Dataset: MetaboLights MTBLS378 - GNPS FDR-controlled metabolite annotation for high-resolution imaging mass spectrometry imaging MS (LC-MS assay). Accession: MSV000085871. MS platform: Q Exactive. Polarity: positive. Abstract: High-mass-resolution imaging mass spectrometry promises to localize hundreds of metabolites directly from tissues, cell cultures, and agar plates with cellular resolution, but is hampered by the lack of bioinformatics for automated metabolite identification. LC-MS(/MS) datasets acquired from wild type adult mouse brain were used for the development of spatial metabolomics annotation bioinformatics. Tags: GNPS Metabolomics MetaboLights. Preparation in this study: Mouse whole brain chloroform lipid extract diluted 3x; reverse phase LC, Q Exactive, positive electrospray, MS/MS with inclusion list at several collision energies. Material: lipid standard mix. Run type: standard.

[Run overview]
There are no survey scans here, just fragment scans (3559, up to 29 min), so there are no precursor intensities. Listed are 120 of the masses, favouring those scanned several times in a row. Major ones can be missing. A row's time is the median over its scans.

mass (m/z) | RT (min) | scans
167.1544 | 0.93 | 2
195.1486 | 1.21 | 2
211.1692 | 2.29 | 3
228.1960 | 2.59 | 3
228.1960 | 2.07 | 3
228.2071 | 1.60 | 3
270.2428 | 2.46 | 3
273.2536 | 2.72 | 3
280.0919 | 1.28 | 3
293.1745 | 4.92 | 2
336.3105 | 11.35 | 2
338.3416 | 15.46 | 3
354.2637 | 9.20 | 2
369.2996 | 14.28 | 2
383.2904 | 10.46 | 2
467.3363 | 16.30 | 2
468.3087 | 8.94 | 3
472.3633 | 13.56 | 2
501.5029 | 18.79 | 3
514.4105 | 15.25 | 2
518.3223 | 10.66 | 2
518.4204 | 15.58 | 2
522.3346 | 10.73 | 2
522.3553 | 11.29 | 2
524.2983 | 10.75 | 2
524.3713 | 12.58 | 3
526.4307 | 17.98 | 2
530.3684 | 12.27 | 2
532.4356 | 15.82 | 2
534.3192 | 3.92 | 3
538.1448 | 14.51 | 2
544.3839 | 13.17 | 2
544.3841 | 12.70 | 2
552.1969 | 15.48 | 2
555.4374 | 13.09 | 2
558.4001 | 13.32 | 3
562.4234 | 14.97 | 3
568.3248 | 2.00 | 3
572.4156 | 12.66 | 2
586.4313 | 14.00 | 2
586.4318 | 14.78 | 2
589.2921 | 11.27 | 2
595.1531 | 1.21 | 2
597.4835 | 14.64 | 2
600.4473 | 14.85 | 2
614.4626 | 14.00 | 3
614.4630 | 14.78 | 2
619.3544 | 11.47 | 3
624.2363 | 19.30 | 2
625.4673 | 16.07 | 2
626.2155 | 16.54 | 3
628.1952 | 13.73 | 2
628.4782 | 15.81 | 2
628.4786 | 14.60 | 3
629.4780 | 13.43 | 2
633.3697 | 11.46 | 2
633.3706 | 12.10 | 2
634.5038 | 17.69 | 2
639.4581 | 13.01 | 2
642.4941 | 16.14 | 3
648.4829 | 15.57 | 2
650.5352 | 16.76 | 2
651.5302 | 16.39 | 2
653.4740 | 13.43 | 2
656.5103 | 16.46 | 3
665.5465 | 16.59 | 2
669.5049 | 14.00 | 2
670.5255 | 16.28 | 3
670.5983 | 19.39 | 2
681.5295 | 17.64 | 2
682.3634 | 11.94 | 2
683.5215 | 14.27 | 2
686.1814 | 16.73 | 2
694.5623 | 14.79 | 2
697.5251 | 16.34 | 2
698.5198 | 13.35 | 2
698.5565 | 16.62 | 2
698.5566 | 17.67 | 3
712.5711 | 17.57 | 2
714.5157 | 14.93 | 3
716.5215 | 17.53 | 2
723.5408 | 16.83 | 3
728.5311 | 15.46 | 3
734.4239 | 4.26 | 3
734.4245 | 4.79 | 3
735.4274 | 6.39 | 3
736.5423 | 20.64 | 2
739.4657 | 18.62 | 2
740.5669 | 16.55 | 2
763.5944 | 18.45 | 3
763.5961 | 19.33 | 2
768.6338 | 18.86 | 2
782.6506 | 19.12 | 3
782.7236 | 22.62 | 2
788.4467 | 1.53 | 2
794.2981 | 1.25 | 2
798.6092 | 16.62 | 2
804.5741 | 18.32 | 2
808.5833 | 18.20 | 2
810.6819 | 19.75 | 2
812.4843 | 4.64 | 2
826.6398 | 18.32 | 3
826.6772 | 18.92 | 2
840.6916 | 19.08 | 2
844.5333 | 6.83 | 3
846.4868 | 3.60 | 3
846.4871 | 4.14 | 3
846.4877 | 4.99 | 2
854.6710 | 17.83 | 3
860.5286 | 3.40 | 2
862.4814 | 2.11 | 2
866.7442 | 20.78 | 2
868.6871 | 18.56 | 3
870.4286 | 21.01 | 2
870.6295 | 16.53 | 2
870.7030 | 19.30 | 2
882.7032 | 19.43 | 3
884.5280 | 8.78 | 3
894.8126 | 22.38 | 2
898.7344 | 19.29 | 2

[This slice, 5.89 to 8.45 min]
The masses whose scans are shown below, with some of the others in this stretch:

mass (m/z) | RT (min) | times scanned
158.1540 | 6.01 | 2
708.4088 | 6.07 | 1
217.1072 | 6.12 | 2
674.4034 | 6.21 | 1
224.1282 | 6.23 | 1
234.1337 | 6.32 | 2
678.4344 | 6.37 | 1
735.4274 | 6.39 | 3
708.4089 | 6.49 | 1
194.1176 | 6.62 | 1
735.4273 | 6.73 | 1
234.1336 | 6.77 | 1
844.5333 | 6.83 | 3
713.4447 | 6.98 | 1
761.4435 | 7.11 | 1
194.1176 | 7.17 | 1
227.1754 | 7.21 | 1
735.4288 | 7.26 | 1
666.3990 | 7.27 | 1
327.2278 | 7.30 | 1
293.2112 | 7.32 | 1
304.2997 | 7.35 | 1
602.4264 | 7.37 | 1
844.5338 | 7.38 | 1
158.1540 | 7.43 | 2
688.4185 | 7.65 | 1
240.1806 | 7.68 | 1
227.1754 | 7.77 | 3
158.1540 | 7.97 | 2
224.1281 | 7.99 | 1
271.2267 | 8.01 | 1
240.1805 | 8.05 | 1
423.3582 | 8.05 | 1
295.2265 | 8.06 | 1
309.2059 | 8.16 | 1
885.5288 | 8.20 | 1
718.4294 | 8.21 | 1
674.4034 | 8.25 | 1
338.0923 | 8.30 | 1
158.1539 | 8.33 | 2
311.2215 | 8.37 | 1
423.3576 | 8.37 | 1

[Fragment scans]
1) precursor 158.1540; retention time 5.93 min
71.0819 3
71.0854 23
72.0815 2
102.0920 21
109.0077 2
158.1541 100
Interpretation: Likely formula C9H19NO ([M+H]+, ion C9H20NO+). (p = 0.95).
Assigned peaks: m/z 158.1541 C9H20NO+ (precursor); m/z 102.0920 C5H12NO+ (loss of C4H8); m/z 72.0815 C4H10N+ (loss of C5H10O); m/z 71.0854 C5H11+ (loss of C4H9NO)

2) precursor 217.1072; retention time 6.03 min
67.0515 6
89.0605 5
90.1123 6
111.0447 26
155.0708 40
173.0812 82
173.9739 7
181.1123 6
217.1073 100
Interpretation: Ion formula C10H17O5+; adduct and structure open. (p = 0.95).
Candidates, with the chance of each: bis(2-hydroxyethyl) hexanedioate, O=C(CCCCC(=O)OCCO)OCCO as [M+H-H2O]+: 14%; Lactone G (AA-DEG), O=C1CCCCC(=O)OCCOCCO1 as [M+H]+: 14%; 6-[2-(2-hydroxyethoxy)ethoxy]-6-oxohexanoic acid, O=C(O)CCCCC(=O)OCCOCCO as [M+H-H2O]+: 10%; not listed: 62%
Assigned peaks: m/z 217.1073 C10H17O5+ (precursor); m/z 173.0812 C8H13O4+ (loss of C2H4O); m/z 155.0708 C8H11O3+ (loss of C2H6O2); m/z 111.0447 C6H7O2+; m/z 89.0605 C4H9O2+

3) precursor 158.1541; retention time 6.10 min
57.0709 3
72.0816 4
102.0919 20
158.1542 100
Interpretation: Likely formula C9H19NO ([M+H]+, ion C9H20NO+). (p = 0.95).
Assigned peaks: m/z 158.1542 C9H20NO+ (precursor); m/z 102.0919 C5H12NO+ (loss of C4H8); m/z 72.0816 C4H10N+ (loss of C5H10O); m/z 57.0709 C4H9+

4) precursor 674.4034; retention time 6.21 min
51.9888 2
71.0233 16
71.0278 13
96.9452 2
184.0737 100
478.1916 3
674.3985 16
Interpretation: Tentative composition C34H61NO10P+. (p = 0.63)

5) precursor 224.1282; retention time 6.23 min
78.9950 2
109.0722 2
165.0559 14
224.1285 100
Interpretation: Ion formula C12H18NO3+; adduct and structure open. A better scan would help confirm this. (p = 0.98).
Assigned peaks: m/z 224.1285 C12H18NO3+ (precursor); m/z 165.0559 C9H9O3+ (loss of C3H9N)

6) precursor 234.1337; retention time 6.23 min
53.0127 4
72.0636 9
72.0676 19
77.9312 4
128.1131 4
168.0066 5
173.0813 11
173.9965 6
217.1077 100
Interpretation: Ion formula C10H20NO5+; adduct and structure open. (p = 0.97).
Candidates for C10H16O5 [M+NH4]+, with the chance of each: Lactone G (AA-DEG), O=C1CCCCC(=O)OCCOCCO1: 11%; not listed: 89%
Assigned peaks: m/z 217.1077 C10H17O5+ (loss of NH3); m/z 173.0813 C8H13O4+ (loss of C2H7NO)

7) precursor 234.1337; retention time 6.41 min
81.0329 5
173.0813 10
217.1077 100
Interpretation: Ion formula C10H20NO5+; adduct and structure open. (p = 0.99).
Candidates for C10H16O5 [M+NH4]+, with the chance of each: Lactone G (AA-DEG), O=C1CCCCC(=O)OCCOCCO1: 12%; not listed: 88%
Assigned peaks: m/z 217.1077 C10H17O5+ (loss of NH3); m/z 173.0813 C8H13O4+ (loss of C2H7NO); m/z 81.0329 C5H5O+

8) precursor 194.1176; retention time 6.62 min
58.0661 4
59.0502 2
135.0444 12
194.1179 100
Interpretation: Likely formula C11H15NO2 ([M+H]+, ion C11H16NO2+). (p = 0.93).
Candidates for C11H15NO2 [M+H]+, with the chance of each: 1,3-Benzodioxolylbutanamine, CCC(N)Cc1ccc2c(c1)OCO2: 12%; CNC(C)Cc1cccc(C(=O)O)c1 (in silico): 7%; 3-[[ethyl(methyl)amino]methyl]benzoic acid, CCN(C)Cc1cccc(C(=O)O)c1: 5%; not listed: 76%
Assigned peaks: m/z 194.1179 C11H16NO2+ (precursor); m/z 135.0444 C8H7O2+ (loss of C3H9N); m/z 59.0502 C3H7O+; m/z 58.0661 C3H8N+

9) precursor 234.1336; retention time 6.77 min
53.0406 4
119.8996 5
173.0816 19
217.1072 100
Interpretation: Ion formula C10H20NO5+; adduct and structure open. (p = 0.99).
Assigned peaks: m/z 217.1072 C10H17O5+ (loss of NH3); m/z 173.0816 C8H13O4+ (loss of C2H7NO)

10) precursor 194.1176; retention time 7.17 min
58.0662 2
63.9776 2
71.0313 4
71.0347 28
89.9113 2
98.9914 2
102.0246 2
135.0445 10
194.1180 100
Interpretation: Tentative composition C11H16NO2+.

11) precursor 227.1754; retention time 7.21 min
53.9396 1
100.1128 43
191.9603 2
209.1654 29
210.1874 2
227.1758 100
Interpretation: Likely formula C12H22N2O2 ([M+H]+, ion C12H23N2O2+). (p = 0.88).
Assigned peaks: m/z 227.1758 C12H23N2O2+ (precursor); m/z 209.1654 C12H21N2O+ (loss of H2O); m/z 100.1128 C6H14N+

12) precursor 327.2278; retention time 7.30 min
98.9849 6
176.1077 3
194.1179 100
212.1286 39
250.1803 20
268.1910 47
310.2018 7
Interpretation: Likely formula C17H27NO4 ([M+NH4]+, ion C17H31N2O4+). (p = 0.96).
Assigned peaks: m/z 310.2018 C17H28NO4+ (loss of NH3); m/z 268.1910 C15H26NO3+ (loss of C2H5NO); m/z 250.1803 C15H24NO2+ (loss of C2H7NO2); m/z 212.1286 C11H18NO3+; m/z 194.1179 C11H16NO2+

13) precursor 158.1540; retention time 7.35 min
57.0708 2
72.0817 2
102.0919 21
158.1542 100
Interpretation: Likely formula C9H19NO ([M+H]+, ion C9H20NO+). (p = 0.95).
Candidates for C9H19NO [M+H]+, with the chance of each: N-tert-butyl-2,2-dimethylpropanamide, CC(C)(C)NC(=O)C(C)(C)C: 13%; not listed: 87%
Assigned peaks: m/z 158.1542 C9H20NO+ (precursor); m/z 102.0919 C5H12NO+ (loss of C4H8); m/z 72.0817 C4H10N+ (loss of C5H10O); m/z 57.0708 C4H9+

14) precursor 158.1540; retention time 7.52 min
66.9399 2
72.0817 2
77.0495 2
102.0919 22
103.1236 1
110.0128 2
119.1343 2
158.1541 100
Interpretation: Likely formula C9H19NO ([M+H]+, ion C9H20NO+). (p = 0.93).
Assigned peaks: m/z 158.1541 C9H20NO+ (precursor); m/z 102.0919 C5H12NO+ (loss of C4H8); m/z 72.0817 C4H10N+ (loss of C5H10O)

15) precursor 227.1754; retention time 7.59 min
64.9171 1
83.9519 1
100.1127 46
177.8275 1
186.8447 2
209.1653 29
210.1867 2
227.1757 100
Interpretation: Ion formula C12H23N2O2+; adduct and structure open. (p = 0.97).
Assigned peaks: m/z 227.1757 C12H23N2O2+ (precursor); m/z 209.1653 C12H21N2O+ (loss of H2O); m/z 100.1127 C6H14N+

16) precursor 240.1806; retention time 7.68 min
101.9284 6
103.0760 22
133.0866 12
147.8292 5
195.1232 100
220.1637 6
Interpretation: Losses from the precursor: C2H7N to 195.1232.

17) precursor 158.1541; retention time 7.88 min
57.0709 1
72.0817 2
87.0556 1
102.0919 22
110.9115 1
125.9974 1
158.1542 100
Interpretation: Likely formula C9H19NO ([M+H]+, ion C9H20NO+). (p = 0.95).
Candidates for C9H19NO [M+H]+, with the chance of each: N,N-dibutylformamide, CCCCN(C=O)CCCC: 23%; not listed: 77%
Assigned peaks: m/z 158.1542 C9H20NO+ (precursor); m/z 102.0919 C5H12NO+ (loss of C4H8); m/z 72.0817 C4H10N+ (loss of C5H10O); m/z 57.0709 C4H9+

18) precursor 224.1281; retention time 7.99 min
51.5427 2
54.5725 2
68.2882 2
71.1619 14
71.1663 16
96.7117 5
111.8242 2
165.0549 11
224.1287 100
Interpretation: Ion formula C12H18NO3+; adduct and structure open. A better scan would help confirm this.

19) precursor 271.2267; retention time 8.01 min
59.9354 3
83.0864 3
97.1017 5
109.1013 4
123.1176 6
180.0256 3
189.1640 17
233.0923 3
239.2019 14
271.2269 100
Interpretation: Likely formula C16H30O3 ([M+H]+, ion C16H31O3+). (p = 0.78). Likely class: Fatty Acyls.
Candidates for C16H30O3 [M+H]+, with the chance of each: methyl (4E,7S)-7-methoxytetradec-4-enoate, CCCCCCCC(CC=CCCC(=O)OC)OC: 8%; methyl 14-oxopentadecanoate, COC(=O)CCCCCCCCCCCCC(C)=O: 6%; COCC=CCCCCCCCCCCC(=O)OC (in silico): 5%; not listed: 81%
Assigned peaks: m/z 271.2269 C16H31O3+ (precursor); m/z 239.2019 C15H27O2+ (loss of CH4O); m/z 189.1640 C14H21+; m/z 123.1176 C9H15+; m/z 109.1013 C8H13+; m/z 97.1017 C7H13+; m/z 83.0864 C6H11+

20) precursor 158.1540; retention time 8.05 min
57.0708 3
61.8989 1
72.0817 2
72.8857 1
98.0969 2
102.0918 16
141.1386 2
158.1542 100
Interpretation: Likely formula C9H19NO ([M+H]+, ion C9H20NO+). (p = 0.96).
Candidates for C9H19NO [M+H]+, with the chance of each: N,N-dibutylformamide, CCCCN(C=O)CCCC: 14%; 3-methyl-N-(2-methylpropyl)butanamide, CC(C)CNC(=O)CC(C)C: 4%; not listed: 82%
Assigned peaks: m/z 158.1542 C9H20NO+ (precursor); m/z 102.0918 C5H12NO+ (loss of C4H8); m/z 98.0969 C6H12N+ (loss of C3H8O); m/z 72.0817 C4H10N+ (loss of C5H10O); m/z 57.0708 C4H9+

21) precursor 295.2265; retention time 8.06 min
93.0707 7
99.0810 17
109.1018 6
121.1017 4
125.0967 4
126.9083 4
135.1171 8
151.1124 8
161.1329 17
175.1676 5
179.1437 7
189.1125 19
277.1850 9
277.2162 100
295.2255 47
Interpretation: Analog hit: FA 18:3;O2 | [M+H]+ | delta -15.9949 | -O. (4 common, 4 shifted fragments) Formula C18H30O3, [M+H]+. The scaffold is a hypothesis.
Assigned peaks: m/z 295.2255 C18H31O3+ (precursor); m/z 277.2162 C18H29O2+ (loss of H2O); m/z 161.1329 C12H17+; m/z 151.1124 C10H15O+; m/z 135.1171 C10H15+; m/z 125.0967 C8H13O+; m/z 121.1017 C9H13+; m/z 109.1018 C8H13+; m/z 99.0810 C6H11O+; m/z 93.0707 C7H9+

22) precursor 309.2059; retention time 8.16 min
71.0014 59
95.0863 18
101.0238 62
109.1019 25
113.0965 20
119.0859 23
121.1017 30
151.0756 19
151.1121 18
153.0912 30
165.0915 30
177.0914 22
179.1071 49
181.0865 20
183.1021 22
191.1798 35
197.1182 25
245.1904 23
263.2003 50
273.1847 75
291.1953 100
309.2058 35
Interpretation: Ion formula C18H29O4+; adduct and structure open. (p = 0.97).
Assigned peaks: m/z 309.2058 C18H29O4+ (precursor); m/z 291.1953 C18H27O3+ (loss of H2O); m/z 273.1847 C18H25O2+ (loss of 2 H2O); m/z 263.2003 C17H27O2+ (loss of CH2O2); m/z 245.1904 C17H25O+ (loss of CH2O2 + H2O); m/z 197.1182 C11H17O3+; m/z 191.1798 C14H23+; m/z 183.1021 C10H15O3+; m/z 181.0865 C10H13O3+; m/z 179.1071 C11H15O2+; m/z 177.0914 C11H13O2+; m/z 165.0915 C10H13O2+; m/z 153.0912 C9H13O2+; m/z 151.1121 C10H15O+; m/z 151.0756 C9H11O2+; m/z 121.1017 C9H13+; m/z 119.0859 C9H11+; m/z 113.0965 C7H13O+; m/z 109.1019 C8H13+; m/z 101.0238 C4H5O3+; m/z 95.0863 C7H11+

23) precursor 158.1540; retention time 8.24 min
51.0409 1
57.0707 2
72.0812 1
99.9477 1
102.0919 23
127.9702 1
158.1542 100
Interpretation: Likely formula C9H19NO ([M+H]+, ion C9H20NO+). (p = 0.95).
Candidates for C9H19NO [M+H]+, with the chance of each: N,N-dibutylformamide, CCCCN(C=O)CCCC: 30%; N-tert-butyl-2,2-dimethylpropanamide, CC(C)(C)NC(=O)C(C)(C)C: 7%; not listed: 63%
Assigned peaks: m/z 158.1542 C9H20NO+ (precursor); m/z 102.0919 C5H12NO+ (loss of C4H8); m/z 72.0812 C4H10N+ (loss of C5H10O); m/z 57.0707 C4H9+

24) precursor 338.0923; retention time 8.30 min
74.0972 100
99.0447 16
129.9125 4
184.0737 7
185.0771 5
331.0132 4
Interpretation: Low-mass fragments fit 99.0447 C5H7O2+, 74.0972 C4H12N+.

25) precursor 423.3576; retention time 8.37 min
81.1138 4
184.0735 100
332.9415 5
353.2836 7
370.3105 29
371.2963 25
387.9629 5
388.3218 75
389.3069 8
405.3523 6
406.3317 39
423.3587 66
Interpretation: Losses from the precursor: NH3 to 406.3317, H2O + NH3 to 388.3218.

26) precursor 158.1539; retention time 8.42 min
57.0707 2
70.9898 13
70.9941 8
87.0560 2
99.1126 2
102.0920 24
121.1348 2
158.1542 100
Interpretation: Tentative composition C9H20NO+. (p = 0.68).
Assigned peaks: m/z 158.1542 C9H20NO+ (precursor); m/z 102.0920 C5H12NO+ (loss of C4H8); m/z 57.0707 C4H9+

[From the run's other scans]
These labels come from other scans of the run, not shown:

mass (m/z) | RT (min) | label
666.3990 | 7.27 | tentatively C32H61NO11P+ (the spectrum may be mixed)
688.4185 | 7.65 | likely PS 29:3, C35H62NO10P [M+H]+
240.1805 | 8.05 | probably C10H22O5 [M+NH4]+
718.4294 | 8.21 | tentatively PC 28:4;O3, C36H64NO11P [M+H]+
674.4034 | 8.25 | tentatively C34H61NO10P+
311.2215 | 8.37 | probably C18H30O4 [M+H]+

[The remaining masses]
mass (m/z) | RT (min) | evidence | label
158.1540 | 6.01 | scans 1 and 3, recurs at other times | probably C9H19NO [M+H]+ (perhaps background, or a peak's tail)
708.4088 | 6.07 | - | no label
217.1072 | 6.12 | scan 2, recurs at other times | C10H17O5+ (perhaps background, or a peak's tail)
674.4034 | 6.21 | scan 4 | tentatively C34H61NO10P+
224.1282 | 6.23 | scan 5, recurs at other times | probably C12H18NO3+ (perhaps background, or a peak's tail)
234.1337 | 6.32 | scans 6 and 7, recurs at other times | C10H20NO5+ (perhaps background, or a peak's tail)
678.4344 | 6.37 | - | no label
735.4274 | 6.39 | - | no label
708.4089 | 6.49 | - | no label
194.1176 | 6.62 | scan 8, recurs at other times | probably C11H15NO2 [M+H]+ (perhaps background, or a peak's tail)
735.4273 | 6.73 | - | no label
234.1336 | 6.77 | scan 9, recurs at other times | C10H20NO5+ (perhaps background, or a peak's tail)
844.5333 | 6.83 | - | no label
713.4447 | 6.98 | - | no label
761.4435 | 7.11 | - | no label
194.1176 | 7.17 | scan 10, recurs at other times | tentatively C11H16NO2+ (perhaps background, or a peak's tail)
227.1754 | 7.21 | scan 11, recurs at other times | probably C12H22N2O2 [M+H]+ (perhaps background, or a peak's tail)
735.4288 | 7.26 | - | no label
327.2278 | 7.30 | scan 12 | probably C17H27NO4 [M+NH4]+
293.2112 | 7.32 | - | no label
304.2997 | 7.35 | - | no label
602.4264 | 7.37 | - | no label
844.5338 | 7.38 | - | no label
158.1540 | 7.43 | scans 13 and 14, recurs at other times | probably C9H19NO [M+H]+ (perhaps background, or a peak's tail)
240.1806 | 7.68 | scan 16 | no label
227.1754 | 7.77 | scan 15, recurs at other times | C12H23N2O2+ (perhaps background, or a peak's tail)
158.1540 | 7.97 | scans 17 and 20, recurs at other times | probably C9H19NO [M+H]+ (perhaps background, or a peak's tail)
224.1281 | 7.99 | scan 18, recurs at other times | probably C12H18NO3+ (perhaps background, or a peak's tail)
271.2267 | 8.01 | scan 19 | probably C16H30O3 [M+H]+
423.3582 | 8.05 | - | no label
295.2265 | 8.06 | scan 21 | probably C18H30O3 [M+H]+
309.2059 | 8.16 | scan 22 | C18H29O4+
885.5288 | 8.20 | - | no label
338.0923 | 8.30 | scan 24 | no label
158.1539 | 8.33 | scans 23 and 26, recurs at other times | probably C9H19NO [M+H]+ (perhaps background, or a peak's tail)
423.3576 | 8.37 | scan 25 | no label